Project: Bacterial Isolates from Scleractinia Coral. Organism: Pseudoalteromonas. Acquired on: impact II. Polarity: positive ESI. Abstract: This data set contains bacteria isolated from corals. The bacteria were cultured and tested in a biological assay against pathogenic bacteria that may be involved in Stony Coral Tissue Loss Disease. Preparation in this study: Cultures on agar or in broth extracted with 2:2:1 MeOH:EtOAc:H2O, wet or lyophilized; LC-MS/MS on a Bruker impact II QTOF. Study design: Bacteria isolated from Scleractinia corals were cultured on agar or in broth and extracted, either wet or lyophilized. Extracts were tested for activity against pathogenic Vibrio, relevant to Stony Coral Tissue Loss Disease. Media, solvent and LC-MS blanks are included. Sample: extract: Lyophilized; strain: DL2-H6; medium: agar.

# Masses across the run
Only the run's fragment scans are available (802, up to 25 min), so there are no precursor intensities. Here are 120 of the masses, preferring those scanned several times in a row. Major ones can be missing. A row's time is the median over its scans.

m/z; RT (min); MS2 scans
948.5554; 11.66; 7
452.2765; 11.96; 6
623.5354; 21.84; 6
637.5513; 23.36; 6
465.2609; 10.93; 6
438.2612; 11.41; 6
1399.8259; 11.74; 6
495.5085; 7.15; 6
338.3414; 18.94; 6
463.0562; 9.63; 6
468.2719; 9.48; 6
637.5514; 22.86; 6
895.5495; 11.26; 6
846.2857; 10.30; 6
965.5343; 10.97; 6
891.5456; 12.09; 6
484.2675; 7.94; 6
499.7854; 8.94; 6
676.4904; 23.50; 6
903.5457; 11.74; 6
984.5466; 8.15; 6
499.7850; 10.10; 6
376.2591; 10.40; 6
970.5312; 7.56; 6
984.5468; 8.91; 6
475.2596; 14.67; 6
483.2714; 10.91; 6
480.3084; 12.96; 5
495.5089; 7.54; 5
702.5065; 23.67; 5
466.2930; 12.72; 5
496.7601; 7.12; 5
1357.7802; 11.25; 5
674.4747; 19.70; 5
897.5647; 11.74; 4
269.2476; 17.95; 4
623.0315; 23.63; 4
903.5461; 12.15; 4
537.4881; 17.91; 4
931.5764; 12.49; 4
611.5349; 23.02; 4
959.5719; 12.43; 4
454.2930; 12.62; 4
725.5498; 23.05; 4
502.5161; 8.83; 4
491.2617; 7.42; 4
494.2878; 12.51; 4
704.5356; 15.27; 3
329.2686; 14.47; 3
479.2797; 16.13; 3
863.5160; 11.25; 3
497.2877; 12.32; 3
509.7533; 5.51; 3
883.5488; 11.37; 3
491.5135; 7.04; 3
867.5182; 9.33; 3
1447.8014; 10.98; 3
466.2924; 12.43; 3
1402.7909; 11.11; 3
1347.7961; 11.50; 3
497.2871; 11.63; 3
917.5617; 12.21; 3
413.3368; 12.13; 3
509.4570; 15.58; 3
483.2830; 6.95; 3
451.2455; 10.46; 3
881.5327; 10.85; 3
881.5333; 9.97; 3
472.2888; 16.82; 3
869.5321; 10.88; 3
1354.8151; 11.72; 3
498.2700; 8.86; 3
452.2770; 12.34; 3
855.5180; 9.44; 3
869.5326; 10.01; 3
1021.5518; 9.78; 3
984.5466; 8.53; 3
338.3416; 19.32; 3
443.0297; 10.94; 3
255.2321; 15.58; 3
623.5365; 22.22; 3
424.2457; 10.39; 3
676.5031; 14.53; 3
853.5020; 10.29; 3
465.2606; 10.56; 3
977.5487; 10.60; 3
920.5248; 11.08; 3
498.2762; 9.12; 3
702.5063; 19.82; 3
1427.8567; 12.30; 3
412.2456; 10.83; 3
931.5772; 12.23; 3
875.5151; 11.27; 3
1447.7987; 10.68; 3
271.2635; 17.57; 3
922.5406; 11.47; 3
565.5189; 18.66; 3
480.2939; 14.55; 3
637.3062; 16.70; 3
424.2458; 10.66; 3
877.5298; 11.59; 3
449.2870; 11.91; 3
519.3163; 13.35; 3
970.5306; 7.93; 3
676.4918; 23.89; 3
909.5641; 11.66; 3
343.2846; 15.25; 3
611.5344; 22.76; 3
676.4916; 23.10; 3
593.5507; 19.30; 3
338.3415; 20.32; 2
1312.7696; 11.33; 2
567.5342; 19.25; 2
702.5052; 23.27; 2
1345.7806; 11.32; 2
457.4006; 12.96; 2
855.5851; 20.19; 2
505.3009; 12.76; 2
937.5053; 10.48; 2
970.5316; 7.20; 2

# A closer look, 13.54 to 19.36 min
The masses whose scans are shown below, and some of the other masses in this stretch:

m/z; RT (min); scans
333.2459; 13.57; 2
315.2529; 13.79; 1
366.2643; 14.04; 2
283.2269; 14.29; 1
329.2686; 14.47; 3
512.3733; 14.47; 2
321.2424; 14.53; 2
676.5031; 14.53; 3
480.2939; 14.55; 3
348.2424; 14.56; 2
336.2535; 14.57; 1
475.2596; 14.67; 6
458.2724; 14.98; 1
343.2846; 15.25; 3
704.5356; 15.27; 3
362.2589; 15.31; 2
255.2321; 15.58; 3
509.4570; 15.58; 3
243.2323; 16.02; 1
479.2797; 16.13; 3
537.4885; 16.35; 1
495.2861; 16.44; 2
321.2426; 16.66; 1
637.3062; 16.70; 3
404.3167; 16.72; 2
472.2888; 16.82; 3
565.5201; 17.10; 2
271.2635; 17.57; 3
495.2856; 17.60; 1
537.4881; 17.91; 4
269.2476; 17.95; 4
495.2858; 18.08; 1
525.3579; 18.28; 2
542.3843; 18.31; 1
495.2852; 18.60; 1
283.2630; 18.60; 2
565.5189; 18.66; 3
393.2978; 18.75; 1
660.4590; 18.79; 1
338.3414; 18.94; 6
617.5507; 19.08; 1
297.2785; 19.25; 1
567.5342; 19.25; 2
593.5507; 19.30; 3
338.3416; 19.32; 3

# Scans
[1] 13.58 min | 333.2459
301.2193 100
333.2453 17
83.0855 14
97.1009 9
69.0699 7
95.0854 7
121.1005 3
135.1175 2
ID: Losses from the precursor: CH4O to 301.2193. Tentative formulas, best first: C18H37O3S+ 0.85. If right, neutral C18H36O3S, [M+H]+. Under C18H37O3S+: fragments: 301.2193 C17H33O2S+, 97.1009 C7H13+, 95.0854 C7H11+, 83.0855 C6H11+, 69.0699 C5H9+.

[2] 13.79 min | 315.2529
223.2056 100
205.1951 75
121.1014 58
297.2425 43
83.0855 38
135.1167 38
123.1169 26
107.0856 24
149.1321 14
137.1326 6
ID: Tentatively the lipid MG 15:1 (C18H34O4, [M+H]+).
Annotated peaks:
- 83.0855 C6H11+
- 107.0856 C8H11+
- 121.1014 C9H13+
- 123.1169 C9H15+
- 135.1167 C10H15+
- 137.1326 C10H17+
- 149.1321 C11H17+
- 205.1951 C15H25+
- 223.2056 C15H27O+
- 297.2425 C18H33O3+

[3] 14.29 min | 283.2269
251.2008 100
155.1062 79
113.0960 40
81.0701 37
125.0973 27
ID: Best ion formula, uncertain: C17H31O3+.
Chance of each structure for C17H30O3 [M+H]+:
- 3-oxo-2-pentylcyclopentane-1-hexanoic acid methyl ester, CCCCCC1C(=O)CCC1CCCCCC(=O)OC, p=0.35
- 1-[4-(1-methoxycyclohexyl)oxybutoxy]cyclohexene, COC1(OCCCCOC2=CCCCC2)CCCCC1, p=0.05
- COC1(OOC2(C)CCC3CC2C3(C)C)CCCCC1, p=0.04
- none of these, p=0.56
Annotated peaks:
- 81.0701 C6H9+
- 113.0960 C7H13O+
- 155.1062 C9H15O2+
- 251.2008 C16H27O2+

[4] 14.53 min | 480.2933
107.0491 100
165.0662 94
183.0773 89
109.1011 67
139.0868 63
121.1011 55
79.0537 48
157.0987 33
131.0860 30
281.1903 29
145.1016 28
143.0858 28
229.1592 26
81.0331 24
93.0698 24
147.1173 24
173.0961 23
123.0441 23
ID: Low-mass fragments fit 147.1173 C11H15+, 145.1016 C11H13+, 143.0858 C11H11+, 139.0868 C7H11N2O+, 131.0860 C10H11+, 121.1011 C9H13+, 109.1011 C8H13+, 93.0698 C7H9+, 79.0537 C6H7+.

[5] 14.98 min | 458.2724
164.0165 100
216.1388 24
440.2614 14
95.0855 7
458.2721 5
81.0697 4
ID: Losses from the precursor: H2O to 440.2614. Low-mass fragments fit 95.0855 C7H11+. Tentative formulas, best first: C27H40NO3S+ 0.50; C21H41NNaO8+ 0.49.

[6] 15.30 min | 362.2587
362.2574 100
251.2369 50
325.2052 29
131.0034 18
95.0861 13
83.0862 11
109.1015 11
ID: Low-mass fragments fit 109.1015 C8H13+, 95.0861 C7H11+, 83.0862 C6H11+.

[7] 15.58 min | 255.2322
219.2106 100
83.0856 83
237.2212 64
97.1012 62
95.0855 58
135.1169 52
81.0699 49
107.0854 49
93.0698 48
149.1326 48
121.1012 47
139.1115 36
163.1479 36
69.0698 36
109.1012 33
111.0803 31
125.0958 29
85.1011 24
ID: Composition C16H31O2+; not identified further.
Annotated peaks:
- 69.0698 C5H9+
- 81.0699 C6H9+
- 83.0856 C6H11+
- 85.1011 C6H13+
- 93.0698 C7H9+
- 95.0855 C7H11+
- 97.1012 C7H13+
- 107.0854 C8H11+
- 109.1012 C8H13+
- 111.0803 C7H11O+
- 121.1012 C9H13+
- 125.0958 C8H13O+
- 135.1169 C10H15+
- 139.1115 C9H15O+
- 219.2106 C16H27+
- 237.2212 C16H29O+

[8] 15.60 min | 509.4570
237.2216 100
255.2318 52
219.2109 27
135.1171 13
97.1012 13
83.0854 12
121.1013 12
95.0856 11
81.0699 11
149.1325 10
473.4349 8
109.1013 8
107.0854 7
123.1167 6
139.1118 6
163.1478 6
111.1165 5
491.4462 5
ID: Composition C32H61O4+; not identified further.
Annotated peaks:
- 81.0699 C6H9+
- 83.0854 C6H11+
- 95.0856 C7H11+
- 97.1012 C7H13+
- 107.0854 C8H11+
- 109.1013 C8H13+
- 111.1165 C8H15+
- 121.1013 C9H13+
- 123.1167 C9H15+
- 135.1171 C10H15+
- 139.1118 C9H15O+
- 149.1325 C11H17+
- 163.1478 C12H19+
- 219.2109 C16H27+
- 237.2216 C16H29O+
- 255.2318 C16H31O2+
- 473.4349 C32H57O2+
- 491.4462 C32H59O3+

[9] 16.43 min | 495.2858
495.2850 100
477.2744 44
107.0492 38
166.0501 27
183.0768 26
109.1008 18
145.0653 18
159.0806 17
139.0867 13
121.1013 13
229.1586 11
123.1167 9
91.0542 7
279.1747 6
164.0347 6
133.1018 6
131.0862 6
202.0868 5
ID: Ion C29H39N2O5+, likely [M+H]+ of C29H38N2O5; structure open.
Chance of each structure for C29H38N2O5 [M+H]+:
- Ikarugamycin epoxide, CCC1C(C)CC2C3CC4C=CC(O)=C5C(=O)NC(CCCNC(=O)C=CCC4C3C3OC3C12)C5=O, p=0.15
- Xanthobaccin C, CCC1CC2CC3C4CC=CC(=O)NCCCC5NC(=O)C(=C5O)C(=O)C=CC4CC(=O)C3C2C1C, p=0.05
- none of these, p=0.80
Annotated peaks:
- 91.0542 C7H7+
- 107.0492 C7H7O+
- 109.1008 C8H13+
- 121.1013 C9H13+
- 123.1167 C9H15+
- 131.0862 C10H11+
- 133.1018 C10H13+
- 139.0867 C7H11N2O+
- 145.0653 C10H9O+
- 159.0806 C11H11O+
- 164.0347 C8H6NO3+
- 166.0501 C8H8NO3+
- 183.0768 C8H11N2O3+
- 202.0868 C12H12NO2+
- 229.1586 C16H21O+
- 279.1747 C20H23O+
- 477.2744 C29H37N2O4+
- 495.2850 precursor

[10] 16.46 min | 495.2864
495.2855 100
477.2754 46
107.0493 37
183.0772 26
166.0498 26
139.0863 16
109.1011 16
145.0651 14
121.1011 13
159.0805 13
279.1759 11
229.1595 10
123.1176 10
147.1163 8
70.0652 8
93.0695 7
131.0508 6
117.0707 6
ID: Ion C29H39N2O5+, likely [M+H]+ of C29H38N2O5; structure open.
Chance of each structure for C29H38N2O5 [M+H]+:
- Ikarugamycin epoxide, CCC1C(C)CC2C3CC4C=CC(O)=C5C(=O)NC(CCCNC(=O)C=CCC4C3C3OC3C12)C5=O, p=0.15
- Xanthobaccin C, CCC1CC2CC3C4CC=CC(=O)NCCCC5NC(=O)C(=C5O)C(=O)C=CC4CC(=O)C3C2C1C, p=0.05
- none of these, p=0.80
Annotated peaks:
- 70.0652 C4H8N+
- 93.0695 C7H9+
- 107.0493 C7H7O+
- 109.1011 C8H13+
- 117.0707 C9H9+
- 121.1011 C9H13+
- 123.1176 C9H15+
- 139.0863 C7H11N2O+
- 145.0651 C10H9O+
- 147.1163 C11H15+
- 159.0805 C11H11O+
- 166.0498 C8H8NO3+
- 183.0772 C8H11N2O3+
- 229.1595 C16H21O+
- 477.2754 C29H37N2O4+
- 495.2855 precursor

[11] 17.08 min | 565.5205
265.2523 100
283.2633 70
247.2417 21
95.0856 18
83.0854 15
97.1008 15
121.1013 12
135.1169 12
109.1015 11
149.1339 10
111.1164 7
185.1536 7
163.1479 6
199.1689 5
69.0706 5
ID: Composition C36H69O4+; not identified further.
Annotated peaks:
- 69.0706 C5H9+
- 83.0854 C6H11+
- 95.0856 C7H11+
- 97.1008 C7H13+
- 109.1015 C8H13+
- 111.1164 C8H15+
- 121.1013 C9H13+
- 135.1169 C10H15+
- 163.1479 C12H19+
- 185.1536 C11H21O2+
- 199.1689 C12H23O2+
- 247.2417 C18H31+
- 265.2523 C18H33O+
- 283.2633 C18H35O2+

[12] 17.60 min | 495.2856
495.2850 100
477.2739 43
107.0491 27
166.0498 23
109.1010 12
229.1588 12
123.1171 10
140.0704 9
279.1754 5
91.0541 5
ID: Ion C29H39N2O5+, likely [M+H]+ of C29H38N2O5; structure open.
Annotated peaks:
- 91.0541 C7H7+
- 107.0491 C7H7O+
- 109.1010 C8H13+
- 123.1171 C9H15+
- 140.0704 C7H10NO2+
- 166.0498 C8H8NO3+
- 229.1588 C16H21O+
- 279.1754 C20H23O+
- 477.2739 C29H37N2O4+
- 495.2850 precursor

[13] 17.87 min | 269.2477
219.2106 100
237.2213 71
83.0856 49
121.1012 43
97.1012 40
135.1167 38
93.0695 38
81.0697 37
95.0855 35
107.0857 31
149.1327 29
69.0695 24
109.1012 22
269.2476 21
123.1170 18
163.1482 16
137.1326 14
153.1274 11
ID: Composition C17H33O2+; not identified further. May be an in-source fragment.
Annotated peaks:
- 69.0695 C5H9+
- 81.0697 C6H9+
- 83.0856 C6H11+
- 93.0695 C7H9+
- 95.0855 C7H11+
- 97.1012 C7H13+
- 107.0857 C8H11+
- 109.1012 C8H13+
- 121.1012 C9H13+
- 123.1170 C9H15+
- 135.1167 C10H15+
- 137.1326 C10H17+
- 153.1274 C10H17O+
- 219.2106 C16H27+
- 237.2213 C16H29O+
- 269.2476 precursor

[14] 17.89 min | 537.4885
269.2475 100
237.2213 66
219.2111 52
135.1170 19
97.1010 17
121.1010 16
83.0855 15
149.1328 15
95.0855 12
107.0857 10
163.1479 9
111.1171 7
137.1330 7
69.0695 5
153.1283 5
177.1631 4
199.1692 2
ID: Composition C34H65O4+; not identified further. Likely class: Fatty Acyls.
Annotated peaks:
- 69.0695 C5H9+
- 83.0855 C6H11+
- 95.0855 C7H11+
- 97.1010 C7H13+
- 107.0857 C8H11+
- 111.1171 C8H15+
- 121.1010 C9H13+
- 135.1170 C10H15+
- 137.1330 C10H17+
- 149.1328 C11H17+
- 153.1283 C10H17O+
- 163.1479 C12H19+
- 219.2111 C16H27+
- 237.2213 C16H29O+
- 269.2475 C17H33O2+

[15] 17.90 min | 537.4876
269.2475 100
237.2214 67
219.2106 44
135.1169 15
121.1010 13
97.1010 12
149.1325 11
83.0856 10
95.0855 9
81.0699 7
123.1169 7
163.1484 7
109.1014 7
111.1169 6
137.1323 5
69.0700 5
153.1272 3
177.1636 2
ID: Composition C34H65O4+; not identified further.
Annotated peaks:
- 69.0700 C5H9+
- 81.0699 C6H9+
- 83.0856 C6H11+
- 95.0855 C7H11+
- 97.1010 C7H13+
- 109.1014 C8H13+
- 111.1169 C8H15+
- 121.1010 C9H13+
- 123.1169 C9H15+
- 135.1169 C10H15+
- 137.1323 C10H17+
- 149.1325 C11H17+
- 163.1484 C12H19+
- 219.2106 C16H27+
- 237.2214 C16H29O+
- 269.2475 C17H33O2+

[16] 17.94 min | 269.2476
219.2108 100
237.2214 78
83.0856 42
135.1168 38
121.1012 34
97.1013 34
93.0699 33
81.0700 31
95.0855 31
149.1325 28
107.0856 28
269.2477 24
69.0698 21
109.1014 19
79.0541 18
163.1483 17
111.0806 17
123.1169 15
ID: Composition C17H33O2+; not identified further. May be an in-source fragment.
Annotated peaks:
- 69.0698 C5H9+
- 79.0541 C6H7+
- 81.0700 C6H9+
- 83.0856 C6H11+
- 93.0699 C7H9+
- 95.0855 C7H11+
- 97.1013 C7H13+
- 107.0856 C8H11+
- 109.1014 C8H13+
- 111.0806 C7H11O+
- 121.1012 C9H13+
- 123.1169 C9H15+
- 135.1168 C10H15+
- 219.2108 C16H27+
- 237.2214 C16H29O+
- 269.2477 precursor

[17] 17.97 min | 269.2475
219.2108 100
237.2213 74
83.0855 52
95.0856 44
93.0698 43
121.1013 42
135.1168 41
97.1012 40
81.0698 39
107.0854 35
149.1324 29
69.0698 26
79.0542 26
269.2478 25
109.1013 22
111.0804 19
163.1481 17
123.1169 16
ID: Composition C17H33O2+; not identified further. May be an in-source fragment.
Annotated peaks:
- 69.0698 C5H9+
- 79.0542 C6H7+
- 81.0698 C6H9+
- 83.0855 C6H11+
- 93.0698 C7H9+
- 95.0856 C7H11+
- 97.1012 C7H13+
- 107.0854 C8H11+
- 109.1013 C8H13+
- 111.0804 C7H11O+
- 121.1013 C9H13+
- 123.1169 C9H15+
- 135.1168 C10H15+
- 219.2108 C16H27+
- 237.2213 C16H29O+
- 269.2478 precursor

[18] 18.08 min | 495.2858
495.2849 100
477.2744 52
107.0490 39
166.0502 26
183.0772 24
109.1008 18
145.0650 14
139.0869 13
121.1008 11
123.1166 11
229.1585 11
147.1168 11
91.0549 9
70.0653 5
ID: Ion C29H39N2O5+, likely [M+H]+ of C29H38N2O5; structure open.
Chance of each structure for C29H38N2O5 [M+H]+:
- Ikarugamycin epoxide, CCC1C(C)CC2C3CC4C=CC(O)=C5C(=O)NC(CCCNC(=O)C=CCC4C3C3OC3C12)C5=O, p=0.15
- Xanthobaccin C, CCC1CC2CC3C4CC=CC(=O)NCCCC5NC(=O)C(=C5O)C(=O)C=CC4CC(=O)C3C2C1C, p=0.05
- none of these, p=0.80
Annotated peaks:
- 70.0653 C4H8N+
- 91.0549 C7H7+
- 107.0490 C7H7O+
- 109.1008 C8H13+
- 121.1008 C9H13+
- 123.1166 C9H15+
- 139.0869 C7H11N2O+
- 145.0650 C10H9O+
- 147.1168 C11H15+
- 166.0502 C8H8NO3+
- 183.0772 C8H11N2O3+
- 229.1585 C16H21O+
- 477.2744 C29H37N2O4+
- 495.2849 precursor

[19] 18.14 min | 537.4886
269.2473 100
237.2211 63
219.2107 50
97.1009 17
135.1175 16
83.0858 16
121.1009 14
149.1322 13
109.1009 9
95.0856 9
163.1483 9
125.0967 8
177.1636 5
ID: Composition C34H65O4+; not identified further.
Annotated peaks:
- 83.0858 C6H11+
- 95.0856 C7H11+
- 97.1009 C7H13+
- 109.1009 C8H13+
- 121.1009 C9H13+
- 125.0967 C8H13O+
- 135.1175 C10H15+
- 149.1322 C11H17+
- 163.1483 C12H19+
- 177.1636 C13H21+
- 219.2107 C16H27+
- 237.2211 C16H29O+
- 269.2473 C17H33O2+

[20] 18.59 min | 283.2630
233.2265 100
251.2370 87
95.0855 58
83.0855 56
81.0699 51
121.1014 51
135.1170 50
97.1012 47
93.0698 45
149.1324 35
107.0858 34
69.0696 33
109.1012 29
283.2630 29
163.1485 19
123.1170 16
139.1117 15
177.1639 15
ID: Composition C18H35O2+; not identified further.
Annotated peaks:
- 69.0696 C5H9+
- 81.0699 C6H9+
- 83.0855 C6H11+
- 93.0698 C7H9+
- 95.0855 C7H11+
- 97.1012 C7H13+
- 107.0858 C8H11+
- 109.1012 C8H13+
- 121.1014 C9H13+
- 123.1170 C9H15+
- 135.1170 C10H15+
- 139.1117 C9H15O+
- 149.1324 C11H17+
- 233.2265 C17H29+
- 251.2370 C17H31O+
- 283.2630 precursor

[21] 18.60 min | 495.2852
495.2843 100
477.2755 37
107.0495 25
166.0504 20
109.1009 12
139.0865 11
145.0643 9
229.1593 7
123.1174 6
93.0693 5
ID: Ion C29H39N2O5+, likely [M+H]+ of C29H38N2O5; structure open.
Annotated peaks:
- 93.0693 C7H9+
- 107.0495 C7H7O+
- 109.1009 C8H13+
- 123.1174 C9H15+
- 139.0865 C7H11N2O+
- 145.0643 C10H9O+
- 166.0504 C8H8NO3+
- 229.1593 C16H21O+
- 477.2755 C29H37N2O4+
- 495.2843 precursor

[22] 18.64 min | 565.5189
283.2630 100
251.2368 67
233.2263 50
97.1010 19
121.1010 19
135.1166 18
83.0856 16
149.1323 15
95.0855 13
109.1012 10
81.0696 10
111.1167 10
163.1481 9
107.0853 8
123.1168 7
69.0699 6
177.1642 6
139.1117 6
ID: Composition C36H69O4+; not identified further.
Annotated peaks:
- 69.0699 C5H9+
- 81.0696 C6H9+
- 83.0856 C6H11+
- 95.0855 C7H11+
- 97.1010 C7H13+
- 107.0853 C8H11+
- 109.1012 C8H13+
- 111.1167 C8H15+
- 121.1010 C9H13+
- 123.1168 C9H15+
- 135.1166 C10H15+
- 139.1117 C9H15O+
- 149.1323 C11H17+
- 163.1481 C12H19+
- 177.1642 C13H21+
- 233.2263 C17H29+
- 251.2368 C17H31O+
- 283.2630 C18H35O2+

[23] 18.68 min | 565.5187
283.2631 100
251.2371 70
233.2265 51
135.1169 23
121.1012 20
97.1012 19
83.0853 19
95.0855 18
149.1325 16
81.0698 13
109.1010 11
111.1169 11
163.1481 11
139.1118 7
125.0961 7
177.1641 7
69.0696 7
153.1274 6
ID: Composition C36H69O4+; not identified further.
Annotated peaks:
- 69.0696 C5H9+
- 81.0698 C6H9+
- 83.0853 C6H11+
- 95.0855 C7H11+
- 97.1012 C7H13+
- 109.1010 C8H13+
- 111.1169 C8H15+
- 121.1012 C9H13+
- 125.0961 C8H13O+
- 135.1169 C10H15+
- 139.1118 C9H15O+
- 149.1325 C11H17+
- 153.1274 C10H17O+
- 163.1481 C12H19+
- 177.1641 C13H21+
- 233.2265 C17H29+
- 251.2371 C17H31O+
- 283.2631 C18H35O2+

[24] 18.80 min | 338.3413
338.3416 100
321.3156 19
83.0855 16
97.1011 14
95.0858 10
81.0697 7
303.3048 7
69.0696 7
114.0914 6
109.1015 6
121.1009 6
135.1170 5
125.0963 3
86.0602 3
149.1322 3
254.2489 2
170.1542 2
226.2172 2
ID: C22H43NO, [M+H]+: FA 22:1 amide or an isomer (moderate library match). Double-bond position and branching are not determined.
Annotated peaks:
- 69.0696 C5H9+
- 81.0697 C6H9+
- 83.0855 C6H11+
- 95.0858 C7H11+
- 97.1011 C7H13+
- 109.1015 C8H13+
- 114.0914 C6H12NO+
- 121.1009 C9H13+
- 135.1170 C10H15+
- 149.1322 C11H17+
- 303.3048 C22H39+
- 321.3156 C22H41O+
- 338.3416 precursor

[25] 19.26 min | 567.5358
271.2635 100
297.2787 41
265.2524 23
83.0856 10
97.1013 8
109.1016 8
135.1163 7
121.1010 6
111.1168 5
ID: Composition C36H71O4+; not identified further.
Annotated peaks:
- 83.0856 C6H11+
- 97.1013 C7H13+
- 109.1016 C8H13+
- 111.1168 C8H15+
- 121.1010 C9H13+
- 135.1163 C10H15+
- 265.2524 C18H33O+
- 271.2635 C17H35O2+
- 297.2787 C19H37O2+

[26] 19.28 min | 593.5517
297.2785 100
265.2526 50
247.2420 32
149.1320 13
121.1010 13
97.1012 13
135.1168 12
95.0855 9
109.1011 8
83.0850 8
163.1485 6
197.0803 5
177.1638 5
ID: Composition C38H73O4+; not identified further.
Annotated peaks:
- 83.0850 C6H11+
- 95.0855 C7H11+
- 97.1012 C7H13+
- 109.1011 C8H13+
- 121.1010 C9H13+
- 135.1168 C10H15+
- 149.1320 C11H17+
- 163.1485 C12H19+
- 177.1638 C13H21+
- 247.2420 C18H31+
- 265.2526 C18H33O+
- 297.2785 C19H37O2+

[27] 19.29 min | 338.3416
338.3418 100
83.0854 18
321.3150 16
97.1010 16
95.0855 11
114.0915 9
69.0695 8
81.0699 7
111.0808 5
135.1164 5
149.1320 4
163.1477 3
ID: Tentative: FA 22:1 amide (C22H43NO, [M+H]+).
Annotated peaks:
- 69.0695 C5H9+
- 81.0699 C6H9+
- 83.0854 C6H11+
- 95.0855 C7H11+
- 97.1010 C7H13+
- 114.0915 C6H12NO+
- 135.1164 C10H15+
- 149.1320 C11H17+
- 321.3150 C22H41O+
- 338.3418 precursor

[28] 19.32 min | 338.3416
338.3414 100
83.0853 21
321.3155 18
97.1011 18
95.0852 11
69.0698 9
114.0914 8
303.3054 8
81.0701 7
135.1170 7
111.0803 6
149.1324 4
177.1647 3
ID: [M+H]+ of C22H43NO. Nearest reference: FA 22:1 amide; the fit is partial.
Annotated peaks:
- 69.0698 C5H9+
- 81.0701 C6H9+
- 83.0853 C6H11+
- 95.0852 C7H11+
- 97.1011 C7H13+
- 114.0914 C6H12NO+
- 135.1170 C10H15+
- 149.1324 C11H17+
- 303.3054 C22H39+
- 321.3155 C22H41O+
- 338.3414 precursor

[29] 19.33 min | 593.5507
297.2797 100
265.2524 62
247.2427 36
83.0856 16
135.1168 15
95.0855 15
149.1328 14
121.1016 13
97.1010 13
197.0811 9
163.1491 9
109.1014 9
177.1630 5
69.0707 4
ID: Composition C38H73O4+; not identified further. Likely class: Fatty Acyls.
Annotated peaks:
- 83.0856 C6H11+
- 95.0855 C7H11+
- 97.1010 C7H13+
- 109.1014 C8H13+
- 121.1016 C9H13+
- 135.1168 C10H15+
- 149.1328 C11H17+
- 177.1630 C13H21+
- 247.2427 C18H31+
- 265.2524 C18H33O+
- 297.2797 C19H37O2+

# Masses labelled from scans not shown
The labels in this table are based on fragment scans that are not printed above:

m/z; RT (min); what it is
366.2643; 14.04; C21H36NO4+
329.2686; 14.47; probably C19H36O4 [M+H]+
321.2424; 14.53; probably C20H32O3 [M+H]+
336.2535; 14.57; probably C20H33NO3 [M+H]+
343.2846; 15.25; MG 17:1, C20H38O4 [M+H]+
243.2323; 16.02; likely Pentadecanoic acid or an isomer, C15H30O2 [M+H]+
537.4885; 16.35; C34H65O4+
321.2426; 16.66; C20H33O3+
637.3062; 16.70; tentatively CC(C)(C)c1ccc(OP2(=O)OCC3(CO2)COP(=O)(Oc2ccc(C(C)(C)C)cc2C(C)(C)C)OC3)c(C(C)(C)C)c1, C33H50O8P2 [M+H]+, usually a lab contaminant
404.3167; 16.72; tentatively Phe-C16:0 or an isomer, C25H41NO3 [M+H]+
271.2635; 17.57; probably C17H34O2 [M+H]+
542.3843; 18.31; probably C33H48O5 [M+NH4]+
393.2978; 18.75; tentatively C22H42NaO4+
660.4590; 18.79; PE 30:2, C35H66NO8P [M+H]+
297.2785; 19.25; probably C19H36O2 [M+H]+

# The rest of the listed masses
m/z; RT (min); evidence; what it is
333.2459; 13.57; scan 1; not assigned
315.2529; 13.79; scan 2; tentatively MG 15:1, C18H34O4 [M+H]+
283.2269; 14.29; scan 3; tentatively C17H31O3+
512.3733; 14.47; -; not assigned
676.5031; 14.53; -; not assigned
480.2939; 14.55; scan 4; not assigned
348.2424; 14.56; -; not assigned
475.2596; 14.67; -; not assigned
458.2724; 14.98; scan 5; not assigned
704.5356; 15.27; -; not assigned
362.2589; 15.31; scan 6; not assigned
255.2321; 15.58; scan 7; C16H31O2+
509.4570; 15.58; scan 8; C32H61O4+
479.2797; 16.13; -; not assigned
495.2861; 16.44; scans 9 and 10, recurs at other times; probably C29H38N2O5 [M+H]+ (perhaps background, or a peak's tail)
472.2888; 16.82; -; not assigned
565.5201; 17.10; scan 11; C36H69O4+
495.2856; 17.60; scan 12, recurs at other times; probably C29H38N2O5 [M+H]+ (perhaps background, or a peak's tail)
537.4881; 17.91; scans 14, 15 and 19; C34H65O4+
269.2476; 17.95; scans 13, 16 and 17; C17H33O2+
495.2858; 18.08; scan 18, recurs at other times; probably C29H38N2O5 [M+H]+ (perhaps background, or a peak's tail)
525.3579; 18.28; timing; probably [M+H]+ of the molecule that gives 542.3843 (C33H48O5)
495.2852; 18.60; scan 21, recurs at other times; probably C29H38N2O5 [M+H]+ (perhaps background, or a peak's tail)
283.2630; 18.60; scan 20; C18H35O2+
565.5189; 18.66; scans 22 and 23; C36H69O4+
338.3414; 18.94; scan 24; tentatively FA 22:1 amide or an isomer, C22H43NO [M+H]+, usually a lab contaminant
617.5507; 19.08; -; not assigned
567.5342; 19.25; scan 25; C36H71O4+
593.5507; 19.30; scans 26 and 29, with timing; probably [2M+H]+ of the molecule that gives 297.2785 (C19H36O2)
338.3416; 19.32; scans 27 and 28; tentatively FA 22:1 amide or an isomer, C22H43NO [M+H]+, usually a lab contaminant

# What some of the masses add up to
- At 18.31 min, 2 masses probably come from one molecule, C33H48O5: 542.3843 [M+NH4]+ and 525.3579 [M+H]+.
- At 19.25 min, 2 masses probably come from one molecule, C19H36O2: 297.2785 [M+H]+ and 593.5507 [2M+H]+.